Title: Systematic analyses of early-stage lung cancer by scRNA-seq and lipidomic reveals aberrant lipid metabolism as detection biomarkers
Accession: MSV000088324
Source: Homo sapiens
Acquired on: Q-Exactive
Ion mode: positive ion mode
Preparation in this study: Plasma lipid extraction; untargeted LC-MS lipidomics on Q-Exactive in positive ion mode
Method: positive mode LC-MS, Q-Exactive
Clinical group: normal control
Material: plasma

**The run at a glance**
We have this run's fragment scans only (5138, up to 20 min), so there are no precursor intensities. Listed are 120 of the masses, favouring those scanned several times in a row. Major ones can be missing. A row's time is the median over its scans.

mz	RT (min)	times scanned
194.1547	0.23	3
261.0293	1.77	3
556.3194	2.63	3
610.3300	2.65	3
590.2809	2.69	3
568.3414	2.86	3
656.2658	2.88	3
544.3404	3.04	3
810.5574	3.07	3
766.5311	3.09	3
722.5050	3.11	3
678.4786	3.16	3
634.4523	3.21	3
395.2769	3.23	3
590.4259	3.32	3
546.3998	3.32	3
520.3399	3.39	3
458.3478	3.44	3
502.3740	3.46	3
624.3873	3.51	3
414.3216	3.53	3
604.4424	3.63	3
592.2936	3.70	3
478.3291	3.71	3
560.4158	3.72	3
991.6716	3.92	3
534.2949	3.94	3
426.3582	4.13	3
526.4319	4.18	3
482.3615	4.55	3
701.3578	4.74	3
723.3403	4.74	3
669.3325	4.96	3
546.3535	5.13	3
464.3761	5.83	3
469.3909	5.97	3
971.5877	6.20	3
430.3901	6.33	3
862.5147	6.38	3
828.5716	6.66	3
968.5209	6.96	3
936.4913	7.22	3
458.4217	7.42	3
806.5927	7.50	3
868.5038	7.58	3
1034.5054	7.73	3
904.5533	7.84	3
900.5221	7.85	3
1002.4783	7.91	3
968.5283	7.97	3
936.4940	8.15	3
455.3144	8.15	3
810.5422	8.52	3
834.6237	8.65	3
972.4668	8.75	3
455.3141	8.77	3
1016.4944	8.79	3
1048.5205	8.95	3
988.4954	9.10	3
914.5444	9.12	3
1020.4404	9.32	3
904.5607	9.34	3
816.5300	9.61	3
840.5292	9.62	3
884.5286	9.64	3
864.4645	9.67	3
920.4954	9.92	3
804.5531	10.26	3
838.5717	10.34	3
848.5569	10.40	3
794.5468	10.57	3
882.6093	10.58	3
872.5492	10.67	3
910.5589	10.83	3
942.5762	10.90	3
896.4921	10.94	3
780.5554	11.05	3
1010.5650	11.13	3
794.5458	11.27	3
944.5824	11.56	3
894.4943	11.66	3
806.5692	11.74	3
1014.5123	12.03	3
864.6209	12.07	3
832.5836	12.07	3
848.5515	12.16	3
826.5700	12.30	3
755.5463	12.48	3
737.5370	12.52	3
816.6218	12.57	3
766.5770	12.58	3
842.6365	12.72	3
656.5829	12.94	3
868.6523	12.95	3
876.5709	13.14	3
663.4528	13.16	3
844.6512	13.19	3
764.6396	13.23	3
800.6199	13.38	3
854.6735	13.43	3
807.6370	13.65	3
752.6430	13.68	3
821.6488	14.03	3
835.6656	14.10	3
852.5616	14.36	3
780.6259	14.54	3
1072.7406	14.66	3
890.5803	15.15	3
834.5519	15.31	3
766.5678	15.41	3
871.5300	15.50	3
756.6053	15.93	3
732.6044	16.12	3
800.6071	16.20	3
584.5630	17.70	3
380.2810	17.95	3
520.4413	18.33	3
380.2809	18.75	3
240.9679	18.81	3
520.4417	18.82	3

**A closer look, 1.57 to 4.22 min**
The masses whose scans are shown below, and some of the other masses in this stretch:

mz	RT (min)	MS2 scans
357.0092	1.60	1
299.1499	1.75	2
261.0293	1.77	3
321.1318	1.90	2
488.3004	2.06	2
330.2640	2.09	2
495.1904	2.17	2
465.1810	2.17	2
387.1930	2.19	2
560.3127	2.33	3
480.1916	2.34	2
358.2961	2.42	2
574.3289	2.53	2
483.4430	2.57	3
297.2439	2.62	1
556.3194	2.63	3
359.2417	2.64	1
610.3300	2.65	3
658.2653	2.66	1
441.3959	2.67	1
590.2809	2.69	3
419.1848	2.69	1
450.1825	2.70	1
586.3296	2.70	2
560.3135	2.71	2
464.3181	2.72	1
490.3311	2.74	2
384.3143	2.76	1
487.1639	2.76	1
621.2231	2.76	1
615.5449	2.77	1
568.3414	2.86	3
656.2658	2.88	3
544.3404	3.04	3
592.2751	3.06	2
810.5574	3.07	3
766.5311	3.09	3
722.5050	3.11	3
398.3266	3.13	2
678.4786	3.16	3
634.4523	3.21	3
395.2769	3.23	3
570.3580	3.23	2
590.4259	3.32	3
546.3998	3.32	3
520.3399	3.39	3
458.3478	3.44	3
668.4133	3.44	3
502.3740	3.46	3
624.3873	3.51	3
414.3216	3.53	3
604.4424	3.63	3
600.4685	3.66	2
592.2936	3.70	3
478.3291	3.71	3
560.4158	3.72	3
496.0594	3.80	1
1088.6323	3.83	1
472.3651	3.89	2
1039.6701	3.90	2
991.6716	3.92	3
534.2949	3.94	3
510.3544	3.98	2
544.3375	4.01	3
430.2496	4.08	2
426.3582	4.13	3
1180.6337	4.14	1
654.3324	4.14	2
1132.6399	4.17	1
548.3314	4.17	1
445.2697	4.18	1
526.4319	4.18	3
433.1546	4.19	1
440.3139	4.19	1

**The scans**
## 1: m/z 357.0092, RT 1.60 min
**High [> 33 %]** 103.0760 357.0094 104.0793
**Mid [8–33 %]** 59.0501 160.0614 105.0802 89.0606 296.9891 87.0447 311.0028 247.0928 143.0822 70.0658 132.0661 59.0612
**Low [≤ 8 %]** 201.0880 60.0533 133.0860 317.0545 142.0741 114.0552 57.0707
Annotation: Mass differences fit C2H4O2 to 296.9891. Small ions: 132.0661 C5H10NO3+, 89.0606 C4H9O2+, 87.0447 C4H7O2+, 70.0658 C4H8N+, 59.0612 C2H7N2+, 59.0501 C3H7O+.

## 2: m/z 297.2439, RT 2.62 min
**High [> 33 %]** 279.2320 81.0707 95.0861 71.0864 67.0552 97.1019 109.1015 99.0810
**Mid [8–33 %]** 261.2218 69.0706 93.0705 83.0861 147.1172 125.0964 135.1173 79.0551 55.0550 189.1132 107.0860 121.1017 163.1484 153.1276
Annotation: Best ion formula, uncertain: C18H33O3+. A better scan would help confirm this. Confidence 0.86.
Assigned peaks: 279.2320: C18H31O2+ | 261.2218: C18H29O+ | 163.1484: C12H19+ | 153.1276: C10H17O+ | 147.1172: C11H15+ | 135.1173: C10H15+ | 125.0964: C8H13O+ | 121.1017: C9H13+ | 109.1015: C8H13+ | 107.0860: C8H11+ | 99.0810: C6H11O+ | 97.1019: C7H13+ | 95.0861: C7H11+ | 93.0705: C7H9+ | 83.0861: C6H11+ | 81.0707: C6H9+ | 79.0551: C6H7+ | 71.0864: C5H11+ | 69.0706: C5H9+ | 67.0552: C5H7+ | 55.0550: C4H7+

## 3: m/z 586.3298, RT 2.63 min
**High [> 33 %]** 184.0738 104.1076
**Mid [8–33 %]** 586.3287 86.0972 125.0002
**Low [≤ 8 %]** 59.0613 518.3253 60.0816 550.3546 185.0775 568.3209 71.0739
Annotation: Small ions: 104.1076 C5H14NO+, 86.0972 C5H12N+, 60.0816 C3H10N+, 59.0613 C2H7N2+. Formula candidates: C35H44N3O5+, score 0.09.

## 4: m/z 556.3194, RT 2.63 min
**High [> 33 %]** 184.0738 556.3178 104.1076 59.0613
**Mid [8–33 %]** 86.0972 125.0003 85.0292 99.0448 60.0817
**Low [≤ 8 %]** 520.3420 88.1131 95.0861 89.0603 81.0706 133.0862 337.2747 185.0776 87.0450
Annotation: Small ions: 104.1076 C5H14NO+, 88.1131 C5H14N+, 86.0972 C5H12N+, 85.0292 C4H5O2+, 60.0817 C3H10N+, 59.0613 C2H7N2+.

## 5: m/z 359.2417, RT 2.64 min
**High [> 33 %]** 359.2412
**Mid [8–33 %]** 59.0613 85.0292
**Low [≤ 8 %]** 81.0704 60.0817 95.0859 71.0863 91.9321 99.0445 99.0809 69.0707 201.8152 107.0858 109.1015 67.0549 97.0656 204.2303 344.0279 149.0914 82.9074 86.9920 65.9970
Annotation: Ion formula C17H36NaO6+; adduct and structure open. Another ion of the same compound would help confirm this.

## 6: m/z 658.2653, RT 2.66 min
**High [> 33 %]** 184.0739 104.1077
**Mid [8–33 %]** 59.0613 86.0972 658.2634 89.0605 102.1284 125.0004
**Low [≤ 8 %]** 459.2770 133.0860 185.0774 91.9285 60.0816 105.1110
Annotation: Small ions: 104.1077 C5H14NO+, 102.1284 C6H16N+, 89.0605 C4H9O2+, 86.0972 C5H12N+, 59.0613 C2H7N2+.

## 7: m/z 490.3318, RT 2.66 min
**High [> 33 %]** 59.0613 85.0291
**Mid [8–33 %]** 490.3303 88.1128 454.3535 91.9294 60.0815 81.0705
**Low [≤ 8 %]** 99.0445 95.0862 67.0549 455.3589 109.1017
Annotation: Small ions: 95.0862 C7H11+, 88.1128 C5H14N+, 85.0291 C4H5O2+, 81.0705 C6H9+, 67.0549 C5H7+, 60.0815 C3H10N+, 59.0613 C2H7N2+.

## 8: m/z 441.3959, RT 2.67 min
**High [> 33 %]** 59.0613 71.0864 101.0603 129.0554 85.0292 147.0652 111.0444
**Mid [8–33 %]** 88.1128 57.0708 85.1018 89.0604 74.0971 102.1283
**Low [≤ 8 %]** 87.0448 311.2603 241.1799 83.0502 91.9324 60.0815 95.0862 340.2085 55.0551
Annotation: Ion C27H53O4+, likely [M+H]+ of C27H52O4; structure open. Confidence 0.88. Class: Fatty Acyls.
Ranked candidates for C27H52O4 [M+H]+: CCCCCCCCCCCCCOC(=O)CCCCC(=O)OCCCCCCCC (in silico): 0.14 | other: 0.86
Assigned peaks: 311.2603: C19H35O3+ | 241.1799: C14H25O3+ | 147.0652: C6H11O4+ | 129.0554: C6H9O3+ | 111.0444: C6H7O2+ | 101.0603: C5H9O2+ | 95.0862: C7H11+ | 87.0448: C4H7O2+ | 85.1018: C6H13+ | 85.0292: C4H5O2+ | 83.0502: C5H7O+ | 71.0864: C5H11+ | 57.0708: C4H9+ | 55.0551: C4H7+

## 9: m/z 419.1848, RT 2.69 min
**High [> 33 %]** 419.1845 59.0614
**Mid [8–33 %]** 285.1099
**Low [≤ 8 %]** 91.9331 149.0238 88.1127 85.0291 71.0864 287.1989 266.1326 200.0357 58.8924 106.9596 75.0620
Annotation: Ion formula C24H28NaO5+; adduct and structure open. Another ion of the same compound would help confirm this.

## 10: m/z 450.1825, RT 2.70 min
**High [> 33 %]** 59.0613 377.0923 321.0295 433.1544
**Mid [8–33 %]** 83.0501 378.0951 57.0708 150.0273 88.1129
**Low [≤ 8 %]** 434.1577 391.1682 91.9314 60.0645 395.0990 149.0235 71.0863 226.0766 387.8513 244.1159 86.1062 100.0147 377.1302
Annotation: Formula candidates: C28H24N3O3+, score 0.69. The first would be C28H23N3O3 as [M+H]+. Assuming C28H24N3O3+: fragments: 433.1544 C28H21N2O3+, 377.0923 C24H13N2O3+, 83.0501 C5H7O+, 59.0613 C2H7N2+, 57.0708 C4H9+.

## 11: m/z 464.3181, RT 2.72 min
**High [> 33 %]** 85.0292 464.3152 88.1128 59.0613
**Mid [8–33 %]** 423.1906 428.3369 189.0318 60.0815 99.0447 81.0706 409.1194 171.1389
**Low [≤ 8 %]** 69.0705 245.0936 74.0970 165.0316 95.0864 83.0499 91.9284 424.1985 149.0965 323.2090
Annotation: Small ions: 88.1128 C5H14N+, 85.0292 C4H5O2+, 81.0706 C6H9+, 69.0705 C5H9+, 60.0815 C3H10N+, 59.0613 C2H7N2+.

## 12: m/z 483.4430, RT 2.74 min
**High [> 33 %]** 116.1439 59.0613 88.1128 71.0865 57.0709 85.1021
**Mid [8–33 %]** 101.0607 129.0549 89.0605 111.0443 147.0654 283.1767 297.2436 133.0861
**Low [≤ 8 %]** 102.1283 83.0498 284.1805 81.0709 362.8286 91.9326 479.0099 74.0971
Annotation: Ion C30H59O4+, likely [M+H]+ of C30H58O4; structure open. Confidence 0.91. Class: Fatty Acyls. A better scan would help confirm this.
Ranked candidates for C30H58O4 [M+H]+: bis(10-methylundecyl) hexanedioate, CC(C)CCCCCCCCCOC(=O)CCCCC(=O)OCCCCCCCCCC(C)C: 0.21 | didodecyl hexanedioate, CCCCCCCCCCCCOC(=O)CCCCC(=O)OCCCCCCCCCCCC: 0.08 | bis(2-ethyldecyl) hexanedioate, CCCCCCCCC(CC)COC(=O)CCCCC(=O)OCC(CC)CCCCCCCC: 0.04 | bis(2-butyloctyl) hexanedioate, CCCCCCC(CCCC)COC(=O)CCCCC(=O)OCC(CCCC)CCCCCC: 0.04 | other: 0.63
Assigned peaks: 297.2436: C18H33O3+ | 147.0654: C6H11O4+ | 129.0549: C6H9O3+ | 111.0443: C6H7O2+ | 101.0607: C5H9O2+ | 85.1021: C6H13+ | 83.0498: C5H7O+ | 81.0709: C6H9+ | 71.0865: C5H11+ | 57.0709: C4H9+

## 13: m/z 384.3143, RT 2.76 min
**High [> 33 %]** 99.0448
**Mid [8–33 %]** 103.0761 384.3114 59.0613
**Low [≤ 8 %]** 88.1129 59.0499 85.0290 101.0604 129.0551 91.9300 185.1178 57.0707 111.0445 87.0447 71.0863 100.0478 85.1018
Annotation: Small ions: 88.1129 C5H14N+, 85.0290 C4H5O2+, 59.0613 C2H7N2+, 59.0499 C3H7O+. Formula candidates: C22H42NO4+, score 0.13.

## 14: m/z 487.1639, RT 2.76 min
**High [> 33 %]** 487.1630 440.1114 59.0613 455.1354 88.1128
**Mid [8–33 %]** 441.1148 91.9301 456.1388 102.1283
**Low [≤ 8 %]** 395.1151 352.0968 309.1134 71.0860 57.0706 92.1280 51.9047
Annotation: Small ions: 102.1283 C6H16N+, 88.1128 C5H14N+, 59.0613 C2H7N2+.

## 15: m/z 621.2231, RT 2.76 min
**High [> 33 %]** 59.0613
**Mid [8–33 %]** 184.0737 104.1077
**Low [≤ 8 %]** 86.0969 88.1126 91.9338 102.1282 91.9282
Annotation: Small ions: 104.1077 C5H14NO+, 86.0969 C5H12N+, 59.0613 C2H7N2+.

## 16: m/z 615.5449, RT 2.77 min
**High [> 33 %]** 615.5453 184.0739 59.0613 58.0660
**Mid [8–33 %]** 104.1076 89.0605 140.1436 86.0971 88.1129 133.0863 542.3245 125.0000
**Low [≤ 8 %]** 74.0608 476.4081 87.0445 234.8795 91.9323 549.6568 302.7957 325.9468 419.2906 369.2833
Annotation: Small ions: 140.1436 C9H18N+, 104.1076 C5H14NO+, 89.0605 C4H9O2+, 88.1129 C5H14N+, 87.0445 C4H7O2+, 86.0971 C5H12N+, 74.0608 C3H8NO+, 59.0613 C2H7N2+, 58.0660 C3H8N+.

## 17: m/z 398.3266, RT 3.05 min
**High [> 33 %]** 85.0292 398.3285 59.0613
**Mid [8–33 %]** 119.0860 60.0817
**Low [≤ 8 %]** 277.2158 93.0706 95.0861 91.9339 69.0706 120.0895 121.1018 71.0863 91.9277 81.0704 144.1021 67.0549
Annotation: Lipid: CAR 16:1 (C23H43NO4, [M+H]+).
Assigned peaks: 398.3285: C23H44NO4+ (precursor) | 119.0860: C9H11+ | 95.0861: C7H11+ | 93.0706: C7H9+ | 85.0292: C4H5O2+ | 69.0706: C5H9+ | 60.0817: C3H10N+

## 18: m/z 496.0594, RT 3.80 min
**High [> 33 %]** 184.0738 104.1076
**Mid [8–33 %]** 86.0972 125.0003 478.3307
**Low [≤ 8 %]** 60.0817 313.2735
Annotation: Small ions: 104.1076 C5H14NO+, 86.0972 C5H12N+, 60.0817 C3H10N+.

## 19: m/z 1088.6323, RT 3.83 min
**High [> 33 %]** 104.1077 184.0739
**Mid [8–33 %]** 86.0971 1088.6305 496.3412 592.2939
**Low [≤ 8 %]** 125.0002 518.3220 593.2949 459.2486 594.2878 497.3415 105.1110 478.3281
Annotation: Small ions: 104.1077 C5H14NO+, 86.0971 C5H12N+.

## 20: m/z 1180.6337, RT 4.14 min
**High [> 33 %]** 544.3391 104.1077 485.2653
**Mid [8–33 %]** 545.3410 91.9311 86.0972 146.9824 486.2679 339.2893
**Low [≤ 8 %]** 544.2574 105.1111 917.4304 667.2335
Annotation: Small ions: 104.1077 C5H14NO+, 86.0972 C5H12N+.

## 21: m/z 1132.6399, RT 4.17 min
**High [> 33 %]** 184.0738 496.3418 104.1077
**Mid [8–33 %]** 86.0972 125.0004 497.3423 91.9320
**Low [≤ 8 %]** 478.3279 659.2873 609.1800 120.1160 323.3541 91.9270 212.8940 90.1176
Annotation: Small ions: 104.1077 C5H14NO+, 86.0972 C5H12N+.

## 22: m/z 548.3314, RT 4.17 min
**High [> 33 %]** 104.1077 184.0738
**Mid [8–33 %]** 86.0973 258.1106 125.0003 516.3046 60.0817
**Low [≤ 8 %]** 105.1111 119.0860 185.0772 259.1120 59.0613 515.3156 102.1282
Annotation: Mass differences fit CH4O to 516.3046. Small ions: 119.0860 C9H11+, 104.1077 C5H14NO+, 86.0973 C5H12N+, 60.0817 C3H10N+.

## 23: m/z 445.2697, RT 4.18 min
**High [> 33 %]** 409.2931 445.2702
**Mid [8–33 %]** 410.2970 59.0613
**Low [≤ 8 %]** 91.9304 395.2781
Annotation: Mass differences fit HCl to 409.2931. Small ions: 59.0613 C2H7N2+.

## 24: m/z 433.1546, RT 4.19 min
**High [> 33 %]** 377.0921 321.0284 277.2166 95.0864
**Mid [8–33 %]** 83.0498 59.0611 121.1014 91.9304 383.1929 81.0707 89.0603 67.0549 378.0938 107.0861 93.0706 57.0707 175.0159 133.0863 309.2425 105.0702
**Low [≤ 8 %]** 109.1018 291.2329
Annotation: Mass differences fit C4H8 to 377.0921. Small ions: 109.1018 C8H13+, 107.0861 C8H11+, 105.0702 C8H9+, 95.0864 C7H11+, 93.0706 C7H9+, 89.0603 C4H9O2+, 81.0707 C6H9+, 67.0549 C5H7+, 59.0611 C2H7N2+, 57.0707 C4H9+.

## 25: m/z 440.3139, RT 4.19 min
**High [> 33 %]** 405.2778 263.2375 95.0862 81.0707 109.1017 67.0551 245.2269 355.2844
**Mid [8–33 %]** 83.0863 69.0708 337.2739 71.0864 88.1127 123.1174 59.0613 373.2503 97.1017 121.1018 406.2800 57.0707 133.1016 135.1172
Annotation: Mass differences fit H2O + NH3 to 405.2778. Small ions: 135.1172 C10H15+, 133.1016 C10H13+, 123.1174 C9H15+, 121.1018 C9H13+, 109.1017 C8H13+, 97.1017 C7H13+, 95.0862 C7H11+, 88.1127 C5H14N+, 83.0863 C6H11+, 81.0707 C6H9+, 71.0864 C5H11+, 69.0708 C5H9+, 67.0551 C5H7+, 59.0613 C2H7N2+, 57.0707 C4H9+. Formula candidates: C21H47NO6P+, score 0.25; C23H42N3O5+, score 0.08.

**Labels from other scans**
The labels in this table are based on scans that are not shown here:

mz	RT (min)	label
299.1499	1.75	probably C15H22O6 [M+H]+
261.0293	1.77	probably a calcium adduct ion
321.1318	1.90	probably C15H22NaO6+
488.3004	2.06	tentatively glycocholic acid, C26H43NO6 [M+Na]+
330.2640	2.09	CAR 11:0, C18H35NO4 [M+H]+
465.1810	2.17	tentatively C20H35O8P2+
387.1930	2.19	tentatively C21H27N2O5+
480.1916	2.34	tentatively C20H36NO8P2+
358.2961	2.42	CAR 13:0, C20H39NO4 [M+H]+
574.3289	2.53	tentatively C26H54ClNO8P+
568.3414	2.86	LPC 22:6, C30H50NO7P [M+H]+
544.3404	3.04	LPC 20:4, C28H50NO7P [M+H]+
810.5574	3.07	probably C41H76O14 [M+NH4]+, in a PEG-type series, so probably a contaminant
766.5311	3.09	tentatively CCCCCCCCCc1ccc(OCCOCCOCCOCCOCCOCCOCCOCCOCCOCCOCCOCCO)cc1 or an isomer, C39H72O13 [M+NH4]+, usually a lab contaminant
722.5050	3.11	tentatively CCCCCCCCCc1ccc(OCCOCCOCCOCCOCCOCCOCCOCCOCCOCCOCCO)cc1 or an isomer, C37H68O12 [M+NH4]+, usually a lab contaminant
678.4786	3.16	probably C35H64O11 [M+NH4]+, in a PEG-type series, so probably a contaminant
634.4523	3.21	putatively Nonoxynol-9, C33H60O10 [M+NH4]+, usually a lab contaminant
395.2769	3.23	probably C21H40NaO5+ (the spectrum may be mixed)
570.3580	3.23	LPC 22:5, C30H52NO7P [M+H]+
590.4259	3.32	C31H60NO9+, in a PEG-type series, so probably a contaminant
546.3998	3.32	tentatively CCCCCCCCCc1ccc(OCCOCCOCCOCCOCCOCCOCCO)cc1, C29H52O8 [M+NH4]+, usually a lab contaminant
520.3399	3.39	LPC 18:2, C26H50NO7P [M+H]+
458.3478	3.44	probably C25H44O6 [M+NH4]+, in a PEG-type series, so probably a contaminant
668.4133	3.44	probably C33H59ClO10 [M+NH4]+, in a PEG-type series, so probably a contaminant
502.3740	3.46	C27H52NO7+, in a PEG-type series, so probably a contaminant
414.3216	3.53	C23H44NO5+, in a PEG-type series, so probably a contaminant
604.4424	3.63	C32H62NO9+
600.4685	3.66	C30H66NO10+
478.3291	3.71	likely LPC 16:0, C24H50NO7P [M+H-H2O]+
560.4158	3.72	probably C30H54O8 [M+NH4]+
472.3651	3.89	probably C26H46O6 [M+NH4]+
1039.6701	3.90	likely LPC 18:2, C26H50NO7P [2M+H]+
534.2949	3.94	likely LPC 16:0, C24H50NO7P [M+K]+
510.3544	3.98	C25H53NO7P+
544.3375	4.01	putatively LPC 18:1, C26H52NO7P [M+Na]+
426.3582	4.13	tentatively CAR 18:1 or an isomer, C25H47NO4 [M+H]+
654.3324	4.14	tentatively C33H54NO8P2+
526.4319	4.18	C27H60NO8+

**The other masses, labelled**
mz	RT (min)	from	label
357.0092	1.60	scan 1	unknown
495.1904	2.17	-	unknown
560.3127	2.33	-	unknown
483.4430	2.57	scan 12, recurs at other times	probably C30H58O4 [M+H]+ (perhaps background, or a peak's tail)
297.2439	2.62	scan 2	tentatively C18H33O3+
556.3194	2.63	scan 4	unknown
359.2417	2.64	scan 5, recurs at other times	probably C17H36NaO6+ (perhaps background, or a peak's tail)
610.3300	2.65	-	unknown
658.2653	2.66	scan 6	unknown
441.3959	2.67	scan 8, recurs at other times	probably C27H52O4 [M+H]+ (perhaps background, or a peak's tail)
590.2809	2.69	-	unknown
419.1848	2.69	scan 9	probably C24H28NaO5+
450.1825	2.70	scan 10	unknown
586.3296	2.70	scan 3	unknown
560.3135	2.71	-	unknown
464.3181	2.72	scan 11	unknown
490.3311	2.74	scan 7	unknown
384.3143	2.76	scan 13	unknown
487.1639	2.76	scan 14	unknown
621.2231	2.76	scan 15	unknown
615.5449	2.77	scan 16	unknown
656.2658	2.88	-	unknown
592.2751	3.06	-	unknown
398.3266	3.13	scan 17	CAR 16:1, C23H43NO4 [M+H]+
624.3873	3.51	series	probably a PEG-type polymer or detergent, one of a series 44.026 Da apart in neutral mass
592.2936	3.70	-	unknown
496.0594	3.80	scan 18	unknown
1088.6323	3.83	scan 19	unknown
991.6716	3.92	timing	probably [2M+H]+ of the molecule that gives 534.2949 (likely LPC 16:0)
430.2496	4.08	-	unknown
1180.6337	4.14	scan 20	unknown
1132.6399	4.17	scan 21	unknown
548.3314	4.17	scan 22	unknown
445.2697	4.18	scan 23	unknown
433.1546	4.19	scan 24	unknown
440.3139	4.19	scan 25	unknown

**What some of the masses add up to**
- At 3.94 min, 2 masses probably come from one molecule, likely LPC 16:0 (C24H50NO7P): 534.2949 [M+K]+ and 991.6716 [2M+H]+.